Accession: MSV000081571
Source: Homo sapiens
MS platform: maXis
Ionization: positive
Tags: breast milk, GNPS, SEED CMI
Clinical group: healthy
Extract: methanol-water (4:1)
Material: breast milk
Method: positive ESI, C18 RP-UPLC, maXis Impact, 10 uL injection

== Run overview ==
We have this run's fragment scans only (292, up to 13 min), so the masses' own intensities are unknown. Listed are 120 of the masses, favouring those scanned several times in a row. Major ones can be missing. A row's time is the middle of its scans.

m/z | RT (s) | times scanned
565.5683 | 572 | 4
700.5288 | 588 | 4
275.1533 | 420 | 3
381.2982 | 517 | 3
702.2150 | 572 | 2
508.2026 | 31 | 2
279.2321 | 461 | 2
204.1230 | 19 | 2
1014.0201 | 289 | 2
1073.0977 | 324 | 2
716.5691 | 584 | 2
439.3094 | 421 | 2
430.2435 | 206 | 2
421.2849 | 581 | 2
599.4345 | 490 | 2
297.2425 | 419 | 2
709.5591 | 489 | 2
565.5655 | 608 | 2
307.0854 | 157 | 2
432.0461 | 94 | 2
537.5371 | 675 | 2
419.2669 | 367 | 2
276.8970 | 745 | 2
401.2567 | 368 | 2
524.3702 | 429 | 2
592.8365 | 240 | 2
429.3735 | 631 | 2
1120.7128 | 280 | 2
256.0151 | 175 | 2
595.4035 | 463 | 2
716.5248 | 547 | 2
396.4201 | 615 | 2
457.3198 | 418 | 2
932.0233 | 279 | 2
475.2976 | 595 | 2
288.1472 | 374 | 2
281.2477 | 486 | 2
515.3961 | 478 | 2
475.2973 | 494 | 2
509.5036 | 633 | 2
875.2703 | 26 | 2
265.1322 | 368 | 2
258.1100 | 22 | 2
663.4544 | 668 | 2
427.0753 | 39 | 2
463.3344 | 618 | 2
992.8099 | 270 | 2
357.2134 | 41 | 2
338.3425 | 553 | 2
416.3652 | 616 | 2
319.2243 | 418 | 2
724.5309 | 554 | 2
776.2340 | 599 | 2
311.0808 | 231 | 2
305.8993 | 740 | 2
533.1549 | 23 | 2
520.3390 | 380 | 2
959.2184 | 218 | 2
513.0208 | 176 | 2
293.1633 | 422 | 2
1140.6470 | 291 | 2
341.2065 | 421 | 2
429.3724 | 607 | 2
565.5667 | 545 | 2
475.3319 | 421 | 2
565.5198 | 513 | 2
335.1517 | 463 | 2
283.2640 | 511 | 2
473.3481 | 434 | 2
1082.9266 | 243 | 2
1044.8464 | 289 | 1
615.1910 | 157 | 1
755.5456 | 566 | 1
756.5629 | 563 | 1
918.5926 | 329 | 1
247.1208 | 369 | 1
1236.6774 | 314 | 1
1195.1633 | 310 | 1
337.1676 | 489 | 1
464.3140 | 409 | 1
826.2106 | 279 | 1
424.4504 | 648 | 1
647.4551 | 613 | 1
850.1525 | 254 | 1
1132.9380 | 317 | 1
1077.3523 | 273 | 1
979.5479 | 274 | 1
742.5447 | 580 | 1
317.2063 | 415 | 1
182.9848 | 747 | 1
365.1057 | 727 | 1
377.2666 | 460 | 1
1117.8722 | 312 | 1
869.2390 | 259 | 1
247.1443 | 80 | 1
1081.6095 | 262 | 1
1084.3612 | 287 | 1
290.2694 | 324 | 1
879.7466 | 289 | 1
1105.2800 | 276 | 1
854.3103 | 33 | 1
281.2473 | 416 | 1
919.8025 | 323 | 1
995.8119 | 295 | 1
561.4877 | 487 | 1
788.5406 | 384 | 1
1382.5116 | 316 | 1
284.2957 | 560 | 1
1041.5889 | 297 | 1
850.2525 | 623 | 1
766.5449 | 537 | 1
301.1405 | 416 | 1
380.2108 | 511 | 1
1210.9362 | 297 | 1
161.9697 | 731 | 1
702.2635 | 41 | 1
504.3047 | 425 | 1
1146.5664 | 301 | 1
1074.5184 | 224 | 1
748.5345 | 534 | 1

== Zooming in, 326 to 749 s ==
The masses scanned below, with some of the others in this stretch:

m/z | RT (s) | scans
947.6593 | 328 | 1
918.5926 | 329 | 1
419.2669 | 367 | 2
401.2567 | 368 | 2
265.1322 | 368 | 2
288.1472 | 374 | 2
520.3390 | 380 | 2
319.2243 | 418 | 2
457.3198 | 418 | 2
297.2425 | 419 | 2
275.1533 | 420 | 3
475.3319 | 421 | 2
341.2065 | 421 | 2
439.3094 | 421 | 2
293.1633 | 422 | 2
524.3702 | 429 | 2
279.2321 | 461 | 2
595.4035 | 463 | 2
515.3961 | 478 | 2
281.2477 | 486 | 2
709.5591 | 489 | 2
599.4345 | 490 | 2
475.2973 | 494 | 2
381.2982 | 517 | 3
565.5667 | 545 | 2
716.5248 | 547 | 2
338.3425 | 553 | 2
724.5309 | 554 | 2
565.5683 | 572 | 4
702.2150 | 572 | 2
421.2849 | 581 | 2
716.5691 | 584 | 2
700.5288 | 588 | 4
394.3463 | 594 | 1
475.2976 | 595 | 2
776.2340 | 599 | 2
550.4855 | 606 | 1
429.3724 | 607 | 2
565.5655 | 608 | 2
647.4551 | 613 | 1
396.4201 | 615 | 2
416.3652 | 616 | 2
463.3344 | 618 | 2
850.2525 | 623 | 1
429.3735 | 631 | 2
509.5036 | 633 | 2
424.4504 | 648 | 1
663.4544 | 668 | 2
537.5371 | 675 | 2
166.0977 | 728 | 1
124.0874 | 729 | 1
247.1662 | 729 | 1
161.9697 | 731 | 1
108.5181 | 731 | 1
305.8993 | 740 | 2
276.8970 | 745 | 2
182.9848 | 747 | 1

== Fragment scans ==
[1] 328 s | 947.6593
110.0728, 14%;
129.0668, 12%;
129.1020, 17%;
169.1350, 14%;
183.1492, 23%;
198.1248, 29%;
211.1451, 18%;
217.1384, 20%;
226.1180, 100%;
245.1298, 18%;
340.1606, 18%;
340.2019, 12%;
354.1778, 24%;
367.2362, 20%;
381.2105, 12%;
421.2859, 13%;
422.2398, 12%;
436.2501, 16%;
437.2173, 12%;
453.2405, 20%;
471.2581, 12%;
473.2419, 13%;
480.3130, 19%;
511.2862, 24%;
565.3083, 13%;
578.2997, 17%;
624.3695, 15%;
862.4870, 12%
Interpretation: By mass alone: 169.1350 C9H17N2O+, 129.0668 C5H9N2O2+. No formula scored well. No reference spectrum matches.

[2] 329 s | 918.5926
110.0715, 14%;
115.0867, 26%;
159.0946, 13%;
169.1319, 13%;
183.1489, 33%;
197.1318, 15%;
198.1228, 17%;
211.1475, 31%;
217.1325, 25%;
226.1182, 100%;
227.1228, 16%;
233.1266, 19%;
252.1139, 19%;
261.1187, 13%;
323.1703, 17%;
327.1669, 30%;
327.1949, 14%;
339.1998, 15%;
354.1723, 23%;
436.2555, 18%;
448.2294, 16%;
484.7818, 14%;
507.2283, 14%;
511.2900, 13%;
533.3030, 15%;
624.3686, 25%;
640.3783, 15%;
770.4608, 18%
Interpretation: By mass alone: 115.0867 C5H11N2O+, 110.0715 C5H8N3+. No formula scored well. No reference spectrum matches.

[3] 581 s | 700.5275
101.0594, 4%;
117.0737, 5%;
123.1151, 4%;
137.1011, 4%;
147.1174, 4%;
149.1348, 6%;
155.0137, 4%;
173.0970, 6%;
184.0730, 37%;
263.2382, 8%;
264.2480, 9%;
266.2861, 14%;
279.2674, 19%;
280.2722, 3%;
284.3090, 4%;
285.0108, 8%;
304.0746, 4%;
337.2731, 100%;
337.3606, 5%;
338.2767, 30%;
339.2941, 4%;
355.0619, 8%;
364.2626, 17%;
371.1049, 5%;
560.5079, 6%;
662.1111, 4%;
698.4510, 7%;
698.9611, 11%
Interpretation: Composition C39H75NO7P+; not identified further.

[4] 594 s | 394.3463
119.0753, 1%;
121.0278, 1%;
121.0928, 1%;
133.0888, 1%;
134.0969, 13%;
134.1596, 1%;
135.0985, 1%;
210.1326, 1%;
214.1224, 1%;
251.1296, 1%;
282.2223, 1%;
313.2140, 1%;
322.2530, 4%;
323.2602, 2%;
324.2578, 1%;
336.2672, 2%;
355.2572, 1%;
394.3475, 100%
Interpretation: [M+H]+ of C28H43N; a weak lead is DODPA, CC(C)(C)CC(C)(C)c1ccc(Nc2ccc(C(C)(C)CC(C)(C)C)cc2)cc1 or something close to it. A better scan would help confirm this.
Ranked candidates for C28H43N [M+H]+:
- DODPA, CC(C)(C)CC(C)(C)c1ccc(Nc2ccc(C(C)(C)CC(C)(C)C)cc2)cc1: 0.43
- CCC(C)CC(C)(C)c1ccc(Nc2ccc(C(C)(C)CC(C)(C)C)cc2)cc1: 0.06
- something else: 0.51
Peak formulas, by exact mass:
- m/z 134.0969 C9H12N+
- m/z 322.2530 C23H32N+
- m/z 394.3475 C28H44N+ (precursor)

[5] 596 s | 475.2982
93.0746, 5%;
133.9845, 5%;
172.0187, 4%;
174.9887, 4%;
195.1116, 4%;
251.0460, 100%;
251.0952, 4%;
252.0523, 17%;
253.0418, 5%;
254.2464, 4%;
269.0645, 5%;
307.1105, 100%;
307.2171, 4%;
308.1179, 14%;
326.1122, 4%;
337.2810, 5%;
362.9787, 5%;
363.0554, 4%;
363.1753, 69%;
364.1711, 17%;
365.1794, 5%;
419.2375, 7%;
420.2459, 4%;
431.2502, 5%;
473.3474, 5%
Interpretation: Tentatively bis(2,4-ditert-butylphenyl) hydrogen phosphate, CC(C)(C)c1ccc(OP(=O)(O)Oc2ccc(C(C)(C)C)cc2C(C)(C)C)c(C(C)(C)C)c1 (C28H43O4P, [M+H]+). A better scan would help confirm this.
Ranked candidates for C28H43O4P [M+H]+:
- bis(2,4-ditert-butylphenyl) hydrogen phosphate, CC(C)(C)c1ccc(OP(=O)(O)Oc2ccc(C(C)(C)C)cc2C(C)(C)C)c(C(C)(C)C)c1: 0.53
- something else: 0.47
Peak formulas, by exact mass:
- m/z 307.1105 C16H20O4P+
- m/z 308.1179 C16H21O4P+•
- m/z 363.1753 C20H28O4P+
- m/z 419.2375 C24H36O4P+

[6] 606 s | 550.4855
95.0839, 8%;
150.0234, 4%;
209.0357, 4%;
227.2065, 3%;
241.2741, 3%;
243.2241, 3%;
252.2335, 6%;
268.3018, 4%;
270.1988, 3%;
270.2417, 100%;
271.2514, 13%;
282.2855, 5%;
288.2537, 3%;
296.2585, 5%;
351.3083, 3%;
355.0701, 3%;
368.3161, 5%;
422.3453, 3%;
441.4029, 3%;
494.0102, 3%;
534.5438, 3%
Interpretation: Ion formula probably C34H64NO4+. A better scan would help confirm this.

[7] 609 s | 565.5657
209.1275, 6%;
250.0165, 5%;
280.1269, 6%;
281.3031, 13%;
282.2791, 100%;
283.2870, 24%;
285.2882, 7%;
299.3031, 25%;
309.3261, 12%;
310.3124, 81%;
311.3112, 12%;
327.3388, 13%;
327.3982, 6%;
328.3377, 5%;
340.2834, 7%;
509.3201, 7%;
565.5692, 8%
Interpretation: Likely N-[2-(hexadecanoylamino)ethyl]octadecanamide, CCCCCCCCCCCCCCCCCC(=O)NCCNC(=O)CCCCCCCCCCCCCCC or a close isomer (C36H72N2O2, [M+H]+). A better scan would help confirm this.
Peak formulas, by exact mass:
- m/z 282.2791 C18H36NO+
- m/z 310.3124 C20H40NO+
- m/z 327.3388 C20H43N2O+
- m/z 565.5692 C36H73N2O2+ (precursor)

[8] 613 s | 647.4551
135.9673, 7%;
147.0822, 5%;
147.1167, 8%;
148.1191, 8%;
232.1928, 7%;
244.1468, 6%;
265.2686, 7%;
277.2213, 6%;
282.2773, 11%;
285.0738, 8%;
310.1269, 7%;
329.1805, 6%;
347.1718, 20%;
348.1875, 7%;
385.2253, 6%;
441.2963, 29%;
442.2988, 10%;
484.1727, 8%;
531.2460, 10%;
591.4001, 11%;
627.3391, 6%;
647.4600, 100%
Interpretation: Ion formula probably C42H64O3P+. A better scan would help confirm this.

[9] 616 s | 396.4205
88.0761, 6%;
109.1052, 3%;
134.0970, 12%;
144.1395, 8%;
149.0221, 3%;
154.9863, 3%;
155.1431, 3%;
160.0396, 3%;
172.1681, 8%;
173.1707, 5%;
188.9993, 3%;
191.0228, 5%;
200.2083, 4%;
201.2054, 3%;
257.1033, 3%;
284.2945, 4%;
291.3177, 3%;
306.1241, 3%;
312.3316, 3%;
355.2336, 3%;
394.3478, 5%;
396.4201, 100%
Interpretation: Ion formula probably C26H54NO+. A better scan would help confirm this.

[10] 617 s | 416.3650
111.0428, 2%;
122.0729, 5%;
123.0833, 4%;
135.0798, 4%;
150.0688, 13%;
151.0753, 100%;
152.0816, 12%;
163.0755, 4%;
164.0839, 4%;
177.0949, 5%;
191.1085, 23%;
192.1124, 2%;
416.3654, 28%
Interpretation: Ranked ion formulas (unconfirmed): C24H51NO2P+ 0.13. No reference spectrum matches.

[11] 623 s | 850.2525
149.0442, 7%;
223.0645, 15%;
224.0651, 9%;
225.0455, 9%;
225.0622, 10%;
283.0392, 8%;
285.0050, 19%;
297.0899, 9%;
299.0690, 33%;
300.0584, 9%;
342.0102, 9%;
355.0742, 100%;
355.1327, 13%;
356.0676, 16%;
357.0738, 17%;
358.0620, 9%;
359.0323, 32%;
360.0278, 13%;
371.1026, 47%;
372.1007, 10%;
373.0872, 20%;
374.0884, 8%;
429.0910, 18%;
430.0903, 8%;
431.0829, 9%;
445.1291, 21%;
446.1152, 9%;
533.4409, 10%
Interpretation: Likely siloxane background ion.

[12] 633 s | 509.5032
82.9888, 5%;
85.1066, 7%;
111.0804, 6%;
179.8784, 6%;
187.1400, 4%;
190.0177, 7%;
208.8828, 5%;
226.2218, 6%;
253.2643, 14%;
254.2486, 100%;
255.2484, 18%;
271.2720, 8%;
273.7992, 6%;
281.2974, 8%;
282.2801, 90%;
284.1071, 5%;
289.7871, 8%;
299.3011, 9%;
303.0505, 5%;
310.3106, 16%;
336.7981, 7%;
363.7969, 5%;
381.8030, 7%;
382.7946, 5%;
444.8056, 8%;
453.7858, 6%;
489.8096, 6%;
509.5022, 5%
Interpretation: C32H65N2O2+; most likely C32H64N2O2 as [M+H]+. No structure assigned. Likely class: Fatty Acyls.
Ranked candidates for C32H64N2O2 [M+H]+:
- N-[2-(tetradecanoylamino)ethyl]hexadecanamide, CCCCCCCCCCCCCCCC(=O)NCCNC(=O)CCCCCCCCCCCCC: 0.50
- something else: 0.50
Peak formulas, by exact mass:
- m/z 111.0804 C7H11O+
- m/z 253.2643 C16H33N2+
- m/z 254.2486 C16H32NO+
- m/z 281.2974 C18H37N2+
- m/z 282.2801 C18H36NO+
- m/z 310.3106 C20H40NO+
- m/z 509.5022 C32H65N2O2+ (precursor)

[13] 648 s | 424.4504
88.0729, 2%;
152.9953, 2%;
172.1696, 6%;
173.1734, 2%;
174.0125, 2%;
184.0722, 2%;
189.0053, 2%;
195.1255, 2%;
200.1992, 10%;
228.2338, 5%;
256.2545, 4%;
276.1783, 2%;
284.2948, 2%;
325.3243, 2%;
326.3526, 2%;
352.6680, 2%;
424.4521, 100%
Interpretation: Ion formula probably C28H58NO+. A better scan would help confirm this.

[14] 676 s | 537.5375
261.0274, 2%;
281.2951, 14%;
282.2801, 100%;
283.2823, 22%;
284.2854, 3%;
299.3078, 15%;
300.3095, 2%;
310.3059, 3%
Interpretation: [M+H]+ of C34H68N2O2; a weak lead is N-[2-(hexadecanoylamino)ethyl]hexadecanamide, CCCCCCCCCCCCCCCC(=O)NCCNC(=O)CCCCCCCCCCCCCCC or something close to it. A better scan would help confirm this.
Peak formulas, by exact mass:
- m/z 281.2951 C18H37N2+
- m/z 282.2801 C18H36NO+
- m/z 299.3078 C18H39N2O+

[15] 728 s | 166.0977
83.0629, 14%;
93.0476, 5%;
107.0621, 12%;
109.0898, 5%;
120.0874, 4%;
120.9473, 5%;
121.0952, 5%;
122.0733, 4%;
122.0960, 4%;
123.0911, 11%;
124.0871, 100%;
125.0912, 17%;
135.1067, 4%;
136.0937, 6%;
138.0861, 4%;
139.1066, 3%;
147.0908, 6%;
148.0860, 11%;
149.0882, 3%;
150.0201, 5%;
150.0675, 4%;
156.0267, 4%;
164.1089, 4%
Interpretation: C8H12N3O+; most likely C8H11N3O as [M+H]+. No structure assigned.
Ranked candidates for C8H11N3O [M+H]+:
- CC(=O)Nc1cc(C)cc(N)n1 (in silico): 0.06
- CC(=O)Nc1ccc(C)c(N)n1 (in silico): 0.04
- CC(=O)Nc1nc(N)ccc1C (in silico): 0.04
- something else: 0.86
Peak formulas, by exact mass:
- m/z 124.0871 C6H10N3+
- m/z 150.0675 C7H8N3O+

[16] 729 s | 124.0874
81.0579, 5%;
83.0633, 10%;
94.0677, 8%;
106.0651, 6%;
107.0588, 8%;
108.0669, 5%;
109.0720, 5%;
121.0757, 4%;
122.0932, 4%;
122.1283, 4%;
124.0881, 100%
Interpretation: Composition C6H10N3+; not identified further. A better scan would help confirm this.

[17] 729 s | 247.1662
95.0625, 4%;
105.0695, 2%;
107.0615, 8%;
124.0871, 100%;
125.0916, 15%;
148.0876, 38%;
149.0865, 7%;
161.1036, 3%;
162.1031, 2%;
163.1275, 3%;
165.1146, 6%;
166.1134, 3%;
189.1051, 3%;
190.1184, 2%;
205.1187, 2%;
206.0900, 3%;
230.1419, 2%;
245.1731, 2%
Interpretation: Ion formula probably C12H19N6+.
Peak formulas, by exact mass:
- m/z 107.0615 C6H7N2+
- m/z 124.0871 C6H10N3+
- m/z 148.0876 C8H10N3+
- m/z 165.1146 C8H13N4+

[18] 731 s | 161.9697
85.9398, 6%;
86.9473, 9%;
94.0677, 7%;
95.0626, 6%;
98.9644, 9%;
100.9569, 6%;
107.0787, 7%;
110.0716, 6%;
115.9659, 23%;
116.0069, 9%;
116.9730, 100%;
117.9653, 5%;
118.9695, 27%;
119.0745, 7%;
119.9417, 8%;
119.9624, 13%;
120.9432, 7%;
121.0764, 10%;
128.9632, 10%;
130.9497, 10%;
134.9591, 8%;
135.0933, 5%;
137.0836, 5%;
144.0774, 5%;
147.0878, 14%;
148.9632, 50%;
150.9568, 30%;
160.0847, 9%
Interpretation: Likely inorganic or metal-containing ion.

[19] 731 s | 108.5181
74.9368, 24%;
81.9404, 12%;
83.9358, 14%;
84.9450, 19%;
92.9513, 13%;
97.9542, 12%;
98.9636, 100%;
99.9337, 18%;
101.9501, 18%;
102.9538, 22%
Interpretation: Likely inorganic or metal-containing ion.

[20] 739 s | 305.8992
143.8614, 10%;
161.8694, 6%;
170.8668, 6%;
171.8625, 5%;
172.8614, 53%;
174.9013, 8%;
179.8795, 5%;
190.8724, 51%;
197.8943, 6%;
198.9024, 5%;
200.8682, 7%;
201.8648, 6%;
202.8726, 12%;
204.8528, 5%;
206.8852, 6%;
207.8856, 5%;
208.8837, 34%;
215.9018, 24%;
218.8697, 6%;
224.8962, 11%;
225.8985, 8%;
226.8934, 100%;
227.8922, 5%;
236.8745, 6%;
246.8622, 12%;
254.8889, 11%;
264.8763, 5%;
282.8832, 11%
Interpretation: Likely inorganic or metal-containing ion.

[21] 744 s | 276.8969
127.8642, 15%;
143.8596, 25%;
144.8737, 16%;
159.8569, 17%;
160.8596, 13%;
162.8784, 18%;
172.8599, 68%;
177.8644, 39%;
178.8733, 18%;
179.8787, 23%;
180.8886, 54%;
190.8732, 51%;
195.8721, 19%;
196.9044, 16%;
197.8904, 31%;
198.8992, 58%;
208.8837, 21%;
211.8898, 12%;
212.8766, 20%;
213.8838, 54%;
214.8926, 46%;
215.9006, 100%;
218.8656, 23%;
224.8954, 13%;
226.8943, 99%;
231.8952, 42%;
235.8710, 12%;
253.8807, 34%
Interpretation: Likely inorganic or metal-containing ion.

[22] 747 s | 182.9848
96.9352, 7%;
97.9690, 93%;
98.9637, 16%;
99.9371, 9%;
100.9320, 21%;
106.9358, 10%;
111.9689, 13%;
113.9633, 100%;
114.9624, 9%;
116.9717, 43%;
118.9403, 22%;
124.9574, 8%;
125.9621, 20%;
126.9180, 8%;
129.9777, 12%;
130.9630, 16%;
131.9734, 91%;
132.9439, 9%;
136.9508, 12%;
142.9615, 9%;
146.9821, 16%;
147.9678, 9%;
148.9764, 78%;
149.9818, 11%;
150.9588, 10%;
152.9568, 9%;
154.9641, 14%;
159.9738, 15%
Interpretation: Likely inorganic or metal-containing ion.

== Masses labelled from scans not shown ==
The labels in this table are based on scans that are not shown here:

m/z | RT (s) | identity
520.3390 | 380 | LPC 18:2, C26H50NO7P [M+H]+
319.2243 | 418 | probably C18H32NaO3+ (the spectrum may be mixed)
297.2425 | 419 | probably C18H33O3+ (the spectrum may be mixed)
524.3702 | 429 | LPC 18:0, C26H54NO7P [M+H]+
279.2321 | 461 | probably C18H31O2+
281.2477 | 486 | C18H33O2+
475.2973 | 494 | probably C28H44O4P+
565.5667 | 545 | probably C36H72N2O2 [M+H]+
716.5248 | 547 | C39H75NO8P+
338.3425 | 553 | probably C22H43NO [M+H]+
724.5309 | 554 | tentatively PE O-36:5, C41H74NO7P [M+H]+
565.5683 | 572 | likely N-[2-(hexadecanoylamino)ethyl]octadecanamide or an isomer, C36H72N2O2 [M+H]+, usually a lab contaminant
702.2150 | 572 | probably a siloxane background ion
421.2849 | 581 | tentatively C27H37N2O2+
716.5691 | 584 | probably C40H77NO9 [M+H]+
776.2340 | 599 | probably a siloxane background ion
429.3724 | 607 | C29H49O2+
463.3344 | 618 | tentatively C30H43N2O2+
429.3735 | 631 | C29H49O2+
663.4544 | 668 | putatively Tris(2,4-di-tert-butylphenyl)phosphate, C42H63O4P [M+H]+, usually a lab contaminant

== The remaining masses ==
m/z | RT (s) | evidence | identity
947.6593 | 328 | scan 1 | unknown
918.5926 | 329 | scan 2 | unknown
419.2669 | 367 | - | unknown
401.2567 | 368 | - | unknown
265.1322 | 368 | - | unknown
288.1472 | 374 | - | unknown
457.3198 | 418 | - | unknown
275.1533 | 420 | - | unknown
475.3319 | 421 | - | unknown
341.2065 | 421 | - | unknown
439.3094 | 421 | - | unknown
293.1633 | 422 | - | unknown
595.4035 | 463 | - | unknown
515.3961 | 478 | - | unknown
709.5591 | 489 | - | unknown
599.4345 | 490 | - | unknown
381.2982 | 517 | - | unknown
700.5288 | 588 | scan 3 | probably C39H75NO7P+
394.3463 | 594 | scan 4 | tentatively DODPA or an isomer, C28H43N [M+H]+, usually a lab contaminant
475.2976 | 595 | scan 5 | tentatively bis(2,4-ditert-butylphenyl) hydrogen phosphate, C28H43O4P [M+H]+, usually a lab contaminant
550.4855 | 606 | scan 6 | tentatively C34H64NO4+
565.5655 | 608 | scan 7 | likely N-[2-(hexadecanoylamino)ethyl]octadecanamide or an isomer, C36H72N2O2 [M+H]+, usually a lab contaminant
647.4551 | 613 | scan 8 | tentatively C42H64O3P+
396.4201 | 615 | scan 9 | tentatively C26H54NO+
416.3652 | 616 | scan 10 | unknown
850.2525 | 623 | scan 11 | probably a siloxane background ion
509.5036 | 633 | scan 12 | probably C32H64N2O2 [M+H]+
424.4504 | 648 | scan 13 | tentatively C28H58NO+
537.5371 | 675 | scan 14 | tentatively N-[2-(hexadecanoylamino)ethyl]hexadecanamide or an isomer, C34H68N2O2 [M+H]+, usually a lab contaminant
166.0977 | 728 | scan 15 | probably C8H11N3O [M+H]+
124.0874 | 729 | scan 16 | probably C6H10N3+
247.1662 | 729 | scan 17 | tentatively C12H19N6+
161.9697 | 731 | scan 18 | probably an inorganic or metal-containing ion
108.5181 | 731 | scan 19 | probably an inorganic or metal-containing ion
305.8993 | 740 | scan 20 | probably an inorganic or metal-containing ion
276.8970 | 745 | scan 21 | probably an inorganic or metal-containing ion
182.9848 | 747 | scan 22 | probably an inorganic or metal-containing ion